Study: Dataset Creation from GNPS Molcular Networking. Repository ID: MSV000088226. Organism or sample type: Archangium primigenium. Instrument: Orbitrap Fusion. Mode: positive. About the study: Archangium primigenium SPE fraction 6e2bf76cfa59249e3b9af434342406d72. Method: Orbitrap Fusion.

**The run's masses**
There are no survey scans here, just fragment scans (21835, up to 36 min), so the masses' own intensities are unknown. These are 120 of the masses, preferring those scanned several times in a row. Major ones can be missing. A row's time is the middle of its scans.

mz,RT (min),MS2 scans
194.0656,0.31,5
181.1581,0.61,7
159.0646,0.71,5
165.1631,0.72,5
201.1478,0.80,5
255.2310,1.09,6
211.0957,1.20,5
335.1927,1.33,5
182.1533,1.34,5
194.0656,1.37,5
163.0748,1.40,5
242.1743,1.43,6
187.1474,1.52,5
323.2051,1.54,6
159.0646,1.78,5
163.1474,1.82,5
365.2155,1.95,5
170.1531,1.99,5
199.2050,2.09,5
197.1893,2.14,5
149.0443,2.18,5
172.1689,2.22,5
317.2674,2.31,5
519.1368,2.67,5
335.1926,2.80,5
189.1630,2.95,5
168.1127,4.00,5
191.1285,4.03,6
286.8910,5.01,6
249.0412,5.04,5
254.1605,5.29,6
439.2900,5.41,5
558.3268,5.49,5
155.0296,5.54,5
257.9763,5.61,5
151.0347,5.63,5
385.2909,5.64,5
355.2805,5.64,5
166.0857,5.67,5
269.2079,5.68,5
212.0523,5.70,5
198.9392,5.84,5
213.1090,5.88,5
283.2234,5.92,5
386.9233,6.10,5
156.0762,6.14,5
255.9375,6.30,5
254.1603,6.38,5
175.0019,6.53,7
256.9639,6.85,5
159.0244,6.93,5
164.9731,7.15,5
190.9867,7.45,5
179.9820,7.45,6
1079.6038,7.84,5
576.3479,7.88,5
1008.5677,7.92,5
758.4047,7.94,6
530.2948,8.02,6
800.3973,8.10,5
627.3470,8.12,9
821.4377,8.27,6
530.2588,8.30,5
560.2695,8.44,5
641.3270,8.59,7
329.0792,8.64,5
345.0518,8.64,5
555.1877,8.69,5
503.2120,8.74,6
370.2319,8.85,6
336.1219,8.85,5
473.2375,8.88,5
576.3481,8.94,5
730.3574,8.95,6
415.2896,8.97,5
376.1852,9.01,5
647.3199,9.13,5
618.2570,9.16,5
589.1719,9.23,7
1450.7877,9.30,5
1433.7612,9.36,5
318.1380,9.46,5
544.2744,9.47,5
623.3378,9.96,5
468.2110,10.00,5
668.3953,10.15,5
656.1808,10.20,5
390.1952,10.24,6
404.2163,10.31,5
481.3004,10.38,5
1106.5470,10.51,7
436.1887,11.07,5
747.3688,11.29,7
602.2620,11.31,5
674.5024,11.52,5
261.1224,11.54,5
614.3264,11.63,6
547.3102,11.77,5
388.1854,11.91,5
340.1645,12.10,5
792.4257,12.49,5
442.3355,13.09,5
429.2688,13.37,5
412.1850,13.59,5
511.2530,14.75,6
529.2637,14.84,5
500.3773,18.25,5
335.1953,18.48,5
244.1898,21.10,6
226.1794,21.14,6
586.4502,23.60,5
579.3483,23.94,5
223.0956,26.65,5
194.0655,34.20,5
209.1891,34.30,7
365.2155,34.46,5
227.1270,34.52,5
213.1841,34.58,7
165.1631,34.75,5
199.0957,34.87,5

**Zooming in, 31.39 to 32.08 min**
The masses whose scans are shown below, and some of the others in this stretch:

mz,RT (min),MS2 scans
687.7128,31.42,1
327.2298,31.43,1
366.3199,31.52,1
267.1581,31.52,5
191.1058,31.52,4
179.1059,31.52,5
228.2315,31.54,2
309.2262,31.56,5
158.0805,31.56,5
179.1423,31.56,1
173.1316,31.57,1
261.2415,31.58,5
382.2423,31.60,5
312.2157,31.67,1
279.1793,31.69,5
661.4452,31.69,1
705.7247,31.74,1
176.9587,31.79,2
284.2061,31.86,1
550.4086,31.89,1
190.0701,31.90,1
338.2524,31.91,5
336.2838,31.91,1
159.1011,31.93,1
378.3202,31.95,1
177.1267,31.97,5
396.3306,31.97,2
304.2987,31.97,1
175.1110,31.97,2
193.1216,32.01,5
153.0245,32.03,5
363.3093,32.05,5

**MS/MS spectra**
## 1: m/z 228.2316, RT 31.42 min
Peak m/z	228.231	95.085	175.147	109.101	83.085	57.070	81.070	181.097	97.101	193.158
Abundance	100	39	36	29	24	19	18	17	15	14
C14H30NO+; most likely C14H29NO as [M+H]+. No structure assigned. (p = 0.93).
Peak assignments: m/z 228.231 precursor; m/z 109.101 C8H13+; m/z 97.101 C7H13+; m/z 95.085 C7H11+; m/z 83.085 C6H11+; m/z 81.070 C6H9+; m/z 57.070 C4H9+
Chance of each structure for C14H29NO [M+H]+: 2-aminotetradec-3-en-1-ol, CCCCCCCCCCC=CC(N)CO, p=0.13; something else, p=0.87

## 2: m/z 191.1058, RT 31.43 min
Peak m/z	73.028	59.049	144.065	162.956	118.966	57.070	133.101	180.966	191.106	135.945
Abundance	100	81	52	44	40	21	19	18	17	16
Ion formula C12H15O2+; adduct and structure open. (p = 0.99).
Peak assignments: m/z 191.106 precursor; m/z 133.101 C10H13+ loss of C2H2O2; m/z 73.028 C3H5O2+; m/z 59.049 C3H7O+; m/z 57.070 C4H9+

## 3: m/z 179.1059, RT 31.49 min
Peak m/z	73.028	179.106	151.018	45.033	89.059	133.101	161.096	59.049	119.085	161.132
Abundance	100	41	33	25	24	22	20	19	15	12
C11H15O2+; most likely C11H14O2 as [M+H]+. No structure assigned. (p = 0.95).
Peak assignments: m/z 179.106 precursor; m/z 161.096 C11H13O+ loss of H2O; m/z 133.101 C10H13+ loss of CH2O2; m/z 119.085 C9H11+ loss of C2H4O2; m/z 73.028 C3H5O2+; m/z 59.049 C3H7O+; m/z 45.033 C2H5O+

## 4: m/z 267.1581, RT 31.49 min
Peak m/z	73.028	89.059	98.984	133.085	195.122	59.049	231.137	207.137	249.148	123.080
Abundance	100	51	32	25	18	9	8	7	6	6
C15H23O4+; most likely C15H22O4 as [M+H]+. No structure assigned. (p = 0.95).
Peak assignments: m/z 249.148 C15H21O3+ loss of H2O; m/z 231.137 C15H19O2+ loss of 2 H2O; m/z 207.137 C13H19O2+ loss of C2H4O2; m/z 123.080 C8H11O+; m/z 73.028 C3H5O2+; m/z 59.049 C3H7O+

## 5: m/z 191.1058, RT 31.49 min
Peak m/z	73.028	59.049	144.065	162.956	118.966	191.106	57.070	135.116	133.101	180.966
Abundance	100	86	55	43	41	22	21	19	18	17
Ion formula C12H15O2+; adduct and structure open. (p = 0.99).
Peak assignments: m/z 191.106 precursor; m/z 135.116 C10H15+ loss of C2O2; m/z 133.101 C10H13+ loss of C2H2O2; m/z 73.028 C3H5O2+; m/z 59.049 C3H7O+; m/z 57.070 C4H9+

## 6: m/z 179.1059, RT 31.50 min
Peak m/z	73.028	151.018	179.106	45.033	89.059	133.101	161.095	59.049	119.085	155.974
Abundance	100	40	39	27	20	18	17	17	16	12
C11H15O2+; most likely C11H14O2 as [M+H]+. No structure assigned. (p = 0.95).
Peak assignments: m/z 179.106 precursor; m/z 161.095 C11H13O+ loss of H2O; m/z 133.101 C10H13+ loss of CH2O2; m/z 119.085 C9H11+ loss of C2H4O2; m/z 73.028 C3H5O2+; m/z 59.049 C3H7O+; m/z 45.033 C2H5O+

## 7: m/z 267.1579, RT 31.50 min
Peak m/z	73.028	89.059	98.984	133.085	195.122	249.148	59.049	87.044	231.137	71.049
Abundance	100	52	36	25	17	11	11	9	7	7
C15H23O4+; most likely C15H22O4 as [M+H]+. No structure assigned. (p = 0.95).
Peak assignments: m/z 249.148 C15H21O3+ loss of H2O; m/z 231.137 C15H19O2+ loss of 2 H2O; m/z 87.044 C4H7O2+; m/z 73.028 C3H5O2+; m/z 71.049 C4H7O+; m/z 59.049 C3H7O+

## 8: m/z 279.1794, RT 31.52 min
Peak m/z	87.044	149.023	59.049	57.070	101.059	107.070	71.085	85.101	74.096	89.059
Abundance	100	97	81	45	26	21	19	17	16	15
Ion formula C13H27O6+; adduct and structure open. (p = 0.91).
Peak assignments: m/z 107.070 C4H11O3+; m/z 101.059 C5H9O2+; m/z 89.059 C4H9O2+; m/z 87.044 C4H7O2+; m/z 85.101 C6H13+; m/z 71.085 C5H11+; m/z 59.049 C3H7O+; m/z 57.070 C4H9+

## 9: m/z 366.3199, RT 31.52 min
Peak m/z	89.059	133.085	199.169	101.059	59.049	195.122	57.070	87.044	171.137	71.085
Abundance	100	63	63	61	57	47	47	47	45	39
Ion formula C19H44NO5+; adduct and structure open. (p = 1.00). Likely class: Organooxygen compounds.
Peak assignments: m/z 199.169 C12H23O2+; m/z 195.122 C8H19O5+; m/z 171.137 C10H19O2+; m/z 101.059 C5H9O2+; m/z 87.044 C4H7O2+; m/z 71.085 C5H11+; m/z 59.049 C3H7O+; m/z 57.070 C4H9+

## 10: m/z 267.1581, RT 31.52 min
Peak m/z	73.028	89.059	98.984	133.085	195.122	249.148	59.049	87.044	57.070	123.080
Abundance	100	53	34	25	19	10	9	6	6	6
C15H23O4+; most likely C15H22O4 as [M+H]+. No structure assigned. (p = 0.95).
Peak assignments: m/z 249.148 C15H21O3+ loss of H2O; m/z 123.080 C8H11O+; m/z 87.044 C4H7O2+; m/z 73.028 C3H5O2+; m/z 59.049 C3H7O+; m/z 57.070 C4H9+

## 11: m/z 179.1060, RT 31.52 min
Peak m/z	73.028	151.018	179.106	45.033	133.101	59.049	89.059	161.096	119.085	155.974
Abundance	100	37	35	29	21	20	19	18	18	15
C11H15O2+; most likely C11H14O2 as [M+H]+. No structure assigned. (p = 0.95).
Peak assignments: m/z 179.106 precursor; m/z 161.096 C11H13O+ loss of H2O; m/z 133.101 C10H13+ loss of CH2O2; m/z 119.085 C9H11+ loss of C2H4O2; m/z 73.028 C3H5O2+; m/z 59.049 C3H7O+; m/z 45.033 C2H5O+

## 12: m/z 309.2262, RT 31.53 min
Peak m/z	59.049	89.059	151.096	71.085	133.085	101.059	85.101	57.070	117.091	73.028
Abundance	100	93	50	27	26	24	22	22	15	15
C15H33O6+; most likely C15H32O6 as [M+H]+. No structure assigned. (p = 0.99). Likely class: Organooxygen compounds.
Peak assignments: m/z 151.096 C6H15O4+; m/z 133.085 C6H13O3+; m/z 117.091 C6H13O2+; m/z 101.059 C5H9O2+; m/z 89.059 C4H9O2+; m/z 85.101 C6H13+; m/z 73.028 C3H5O2+; m/z 71.085 C5H11+; m/z 59.049 C3H7O+; m/z 57.070 C4H9+

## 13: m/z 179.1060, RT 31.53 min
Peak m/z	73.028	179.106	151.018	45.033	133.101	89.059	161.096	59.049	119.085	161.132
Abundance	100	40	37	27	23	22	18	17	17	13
C11H15O2+; most likely C11H14O2 as [M+H]+. No structure assigned. (p = 0.95).
Peak assignments: m/z 179.106 precursor; m/z 161.096 C11H13O+ loss of H2O; m/z 133.101 C10H13+ loss of CH2O2; m/z 119.085 C9H11+ loss of C2H4O2; m/z 73.028 C3H5O2+; m/z 59.049 C3H7O+; m/z 45.033 C2H5O+

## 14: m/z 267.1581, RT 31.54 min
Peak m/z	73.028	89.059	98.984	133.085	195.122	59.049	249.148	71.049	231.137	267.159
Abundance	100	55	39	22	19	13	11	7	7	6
C15H23O4+; most likely C15H22O4 as [M+H]+. No structure assigned. (p = 0.95).
Peak assignments: m/z 267.159 precursor; m/z 249.148 C15H21O3+ loss of H2O; m/z 231.137 C15H19O2+ loss of 2 H2O; m/z 73.028 C3H5O2+; m/z 71.049 C4H7O+; m/z 59.049 C3H7O+

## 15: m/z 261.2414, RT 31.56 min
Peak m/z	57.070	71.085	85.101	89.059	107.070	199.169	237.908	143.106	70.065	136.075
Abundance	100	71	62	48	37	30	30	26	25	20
Fragments with one fitting formula: 107.070 C4H11O3+, 89.059 C4H9O2+, 85.101 C6H13+, 71.085 C5H11+, 57.070 C4H9+. Possible markers: 89.059 (polyethylene glycol unit).

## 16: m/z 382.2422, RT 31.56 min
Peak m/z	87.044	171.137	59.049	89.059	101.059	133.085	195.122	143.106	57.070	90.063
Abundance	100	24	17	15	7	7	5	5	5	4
Candidate ion formulas, none certain: C17H36NO8+, score 0.72. If right, neutral C17H32O8, [M+NH4]+. Assuming C17H36NO8+: assigned ions: 195.122 C8H19O5+, 171.137 C10H19O2+, 143.106 C8H15O2+, 133.085 C6H13O3+, 101.059 C5H9O2+, 89.059 C4H9O2+, 87.044 C4H7O2+, 59.049 C3H7O+, 57.070 C4H9+.

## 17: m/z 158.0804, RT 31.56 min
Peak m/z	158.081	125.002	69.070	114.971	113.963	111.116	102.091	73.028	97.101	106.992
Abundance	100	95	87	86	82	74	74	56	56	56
Ion formula probably C7H12NO3+. This spectrum alone may not be enough to confirm it.

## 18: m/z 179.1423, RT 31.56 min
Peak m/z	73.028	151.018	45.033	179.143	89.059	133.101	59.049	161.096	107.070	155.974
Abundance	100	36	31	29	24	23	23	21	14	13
C12H19O+; most likely C12H18O as [M+H]+. No structure assigned.

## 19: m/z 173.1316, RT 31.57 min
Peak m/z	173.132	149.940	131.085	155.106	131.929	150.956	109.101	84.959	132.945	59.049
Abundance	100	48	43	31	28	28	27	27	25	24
Ion formula probably C13H17+. This ion alone may not settle the call.

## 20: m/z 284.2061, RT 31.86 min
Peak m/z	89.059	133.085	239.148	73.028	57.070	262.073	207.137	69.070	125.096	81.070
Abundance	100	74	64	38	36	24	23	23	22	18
Mass differences fit C2H7N to 239.148. Fragments with one fitting formula: 81.070 C6H9+, 73.028 C3H5O2+, 69.070 C5H9+, 57.070 C4H9+.

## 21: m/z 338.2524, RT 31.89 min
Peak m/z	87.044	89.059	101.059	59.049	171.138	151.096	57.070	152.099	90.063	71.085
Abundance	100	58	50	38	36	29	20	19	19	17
C16H36NO6+; most likely C16H32O6 as [M+NH4]+. No structure assigned. (p = 0.90).
Peak assignments: m/z 171.138 C10H19O2+; m/z 151.096 C6H15O4+; m/z 101.059 C5H9O2+; m/z 89.059 C4H9O2+; m/z 87.044 C4H7O2+; m/z 71.085 C5H11+; m/z 59.049 C3H7O+; m/z 57.070 C4H9+

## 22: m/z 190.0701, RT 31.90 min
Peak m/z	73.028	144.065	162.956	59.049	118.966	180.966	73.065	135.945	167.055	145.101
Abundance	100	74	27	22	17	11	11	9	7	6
C7H12NO5+; most likely C7H11NO5 as [M+H]+. No structure assigned. (p = 0.88).
Peak assignments: m/z 144.065 C6H10NO3+ loss of CH2O2; m/z 73.065 C4H9O+; m/z 73.028 C3H5O2+; m/z 59.049 C3H7O+

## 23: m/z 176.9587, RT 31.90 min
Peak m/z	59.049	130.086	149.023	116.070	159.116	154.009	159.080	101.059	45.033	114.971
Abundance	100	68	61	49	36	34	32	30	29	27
Unknown.

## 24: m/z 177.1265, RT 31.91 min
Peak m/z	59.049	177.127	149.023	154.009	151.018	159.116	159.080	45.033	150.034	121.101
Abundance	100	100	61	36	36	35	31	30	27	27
C12H17O+; most likely C12H16O as [M+H]+. No structure assigned.

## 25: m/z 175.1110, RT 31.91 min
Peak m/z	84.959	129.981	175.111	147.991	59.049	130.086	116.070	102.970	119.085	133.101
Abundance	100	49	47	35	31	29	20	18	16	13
Ion formula C12H15O+; adduct and structure open. This ion alone may not settle the call. Some main peaks are unassigned, so the spectrum may be mixed.

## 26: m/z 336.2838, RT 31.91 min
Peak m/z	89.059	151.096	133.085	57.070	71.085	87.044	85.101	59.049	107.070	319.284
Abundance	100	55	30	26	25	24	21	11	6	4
Fragments with one fitting formula: 151.096 C6H15O4+, 133.085 C6H13O3+, 107.070 C4H11O3+, 89.059 C4H9O2+, 87.044 C4H7O2+, 85.101 C6H13+, 71.085 C5H11+, 59.049 C3H7O+, 57.070 C4H9+. Possible markers: 133.085 (polyethylene glycol unit), 89.059 (polyethylene glycol unit).

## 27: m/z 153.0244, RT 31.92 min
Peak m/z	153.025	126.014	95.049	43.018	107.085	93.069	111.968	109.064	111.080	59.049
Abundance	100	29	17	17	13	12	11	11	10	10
Mass differences fit HCN to 126.014.

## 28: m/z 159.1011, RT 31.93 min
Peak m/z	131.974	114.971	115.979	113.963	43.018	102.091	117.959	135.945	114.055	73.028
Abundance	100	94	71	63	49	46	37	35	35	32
Ion formula probably C8H15O3+.

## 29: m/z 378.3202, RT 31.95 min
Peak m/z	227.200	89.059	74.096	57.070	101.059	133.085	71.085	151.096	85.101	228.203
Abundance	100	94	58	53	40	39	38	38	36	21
Ion formula probably C20H44NO5+. (p = 0.79).
Peak assignments: m/z 151.096 C6H15O4+; m/z 101.059 C5H9O2+; m/z 85.101 C6H13+; m/z 71.085 C5H11+; m/z 57.070 C4H9+

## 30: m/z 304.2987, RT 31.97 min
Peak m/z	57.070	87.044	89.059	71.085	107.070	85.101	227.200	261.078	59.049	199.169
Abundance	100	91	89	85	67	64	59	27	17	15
Fragments with one fitting formula: 89.059 C4H9O2+, 87.044 C4H7O2+, 85.101 C6H13+, 71.085 C5H11+, 59.049 C3H7O+, 57.070 C4H9+. Possible markers: 89.059 (polyethylene glycol unit).

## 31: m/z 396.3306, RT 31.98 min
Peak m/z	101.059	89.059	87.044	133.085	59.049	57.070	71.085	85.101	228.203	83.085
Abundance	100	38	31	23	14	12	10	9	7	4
C20H46NO6+; most likely C20H42O6 as [M+NH4]+. No structure assigned. (p = 0.87). Likely class: Organooxygen compounds.
Peak assignments: m/z 133.085 C6H13O3+; m/z 101.059 C5H9O2+; m/z 89.059 C4H9O2+; m/z 87.044 C4H7O2+; m/z 85.101 C6H13+; m/z 83.085 C6H11+; m/z 71.085 C5H11+; m/z 59.049 C3H7O+; m/z 57.070 C4H9+
Chance of each structure for C20H42O6 [M+NH4]+: 2-[2-[2-[2-(2-decoxyethoxy)ethoxy]ethoxy]ethoxy]ethanol, CCCCCCCCCCOCCOCCOCCOCCOCCO, p=0.20; CCCCCCCCC(C)OCCOCCOCCOCCOCCO, p=0.06; CCCCCCC(C)CCOCCOCCOCCOCCOCCO, p=0.03; something else, p=0.71

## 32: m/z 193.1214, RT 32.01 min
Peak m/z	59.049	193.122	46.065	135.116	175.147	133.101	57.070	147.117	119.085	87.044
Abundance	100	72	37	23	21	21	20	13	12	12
C12H17O2+; most likely C12H16O2 as [M+H]+. No structure assigned. (p = 0.87).
Peak assignments: m/z 193.122 precursor; m/z 147.117 C11H15+ loss of CH2O2; m/z 135.116 C10H15+ loss of C2H2O2; m/z 133.101 C10H13+ loss of C2H4O2; m/z 119.085 C9H11+ loss of C3H6O2; m/z 87.044 C4H7O2+; m/z 59.049 C3H7O+; m/z 57.070 C4H9+

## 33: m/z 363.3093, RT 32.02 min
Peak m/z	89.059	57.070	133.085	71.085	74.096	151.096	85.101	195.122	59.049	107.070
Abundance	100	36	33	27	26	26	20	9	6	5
Tentatively 2-[2-[2-[2-(5-methylundecoxy)ethoxy]ethoxy]ethoxy]ethanol, CCCCCCC(C)CCCCOCCOCCOCCOCCO or a related isomer (C20H42O5, [M+H]+). (p = 0.52). Likely class: Organooxygen compounds.
Peak assignments: m/z 195.122 C8H19O5+; m/z 151.096 C6H15O4+; m/z 107.070 C4H11O3+; m/z 85.101 C6H13+; m/z 71.085 C5H11+; m/z 59.049 C3H7O+; m/z 57.070 C4H9+

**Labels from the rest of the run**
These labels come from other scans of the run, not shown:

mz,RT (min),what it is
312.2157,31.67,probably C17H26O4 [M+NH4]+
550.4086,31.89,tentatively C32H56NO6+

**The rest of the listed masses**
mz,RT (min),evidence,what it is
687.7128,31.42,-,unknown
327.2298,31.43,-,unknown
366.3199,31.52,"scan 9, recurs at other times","C19H44NO5+ (perhaps background, or a peak's tail)"
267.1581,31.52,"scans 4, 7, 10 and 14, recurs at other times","probably C15H22O4 [M+H]+ (perhaps background, or a peak's tail)"
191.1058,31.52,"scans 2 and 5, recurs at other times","C12H15O2+ (perhaps background, or a peak's tail)"
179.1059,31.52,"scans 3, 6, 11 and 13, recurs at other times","probably C11H14O2 [M+H]+ (perhaps background, or a peak's tail)"
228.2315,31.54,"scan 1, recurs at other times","probably C14H29NO [M+H]+ (perhaps background, or a peak's tail)"
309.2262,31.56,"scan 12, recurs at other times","probably C15H32O6 [M+H]+ (perhaps background, or a peak's tail)"
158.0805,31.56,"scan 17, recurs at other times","tentatively C7H12NO3+ (perhaps background, or a peak's tail)"
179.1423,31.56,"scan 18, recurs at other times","probably C12H18O [M+H]+ (perhaps background, or a peak's tail)"
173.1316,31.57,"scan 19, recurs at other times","tentatively C13H17+ (perhaps background, or a peak's tail)"
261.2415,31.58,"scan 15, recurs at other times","unknown (perhaps background, or a peak's tail)"
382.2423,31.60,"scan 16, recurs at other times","unknown (perhaps background, or a peak's tail)"
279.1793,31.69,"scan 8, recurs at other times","C13H27O6+ (perhaps background, or a peak's tail)"
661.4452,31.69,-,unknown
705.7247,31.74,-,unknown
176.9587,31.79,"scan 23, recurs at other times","unknown (perhaps background, or a peak's tail)"
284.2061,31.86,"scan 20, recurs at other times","unknown (perhaps background, or a peak's tail)"
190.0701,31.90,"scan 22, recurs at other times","probably C7H11NO5 [M+H]+ (perhaps background, or a peak's tail)"
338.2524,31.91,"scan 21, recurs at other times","probably C16H32O6 [M+NH4]+ (perhaps background, or a peak's tail)"
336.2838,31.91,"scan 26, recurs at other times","unknown (perhaps background, or a peak's tail)"
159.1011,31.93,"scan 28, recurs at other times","tentatively C8H15O3+ (perhaps background, or a peak's tail)"
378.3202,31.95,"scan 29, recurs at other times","tentatively C20H44NO5+ (perhaps background, or a peak's tail)"
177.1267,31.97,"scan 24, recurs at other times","probably C12H16O [M+H]+ (perhaps background, or a peak's tail)"
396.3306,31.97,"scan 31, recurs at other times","probably C20H42O6 [M+NH4]+ (perhaps background, or a peak's tail)"
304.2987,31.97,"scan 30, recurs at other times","unknown (perhaps background, or a peak's tail)"
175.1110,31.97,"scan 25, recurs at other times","probably C12H15O+ (the spectrum may be mixed) (perhaps background, or a peak's tail)"
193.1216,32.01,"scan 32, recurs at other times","probably C12H16O2 [M+H]+ (perhaps background, or a peak's tail)"
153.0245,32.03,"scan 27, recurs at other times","unknown (perhaps background, or a peak's tail)"
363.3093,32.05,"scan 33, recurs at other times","tentatively 2-[2-[2-[2-(5-methylundecoxy)ethoxy]ethoxy]ethoxy]ethanol or an isomer, C20H42O5 [M+H]+, usually a lab contaminant (perhaps background, or a peak's tail)"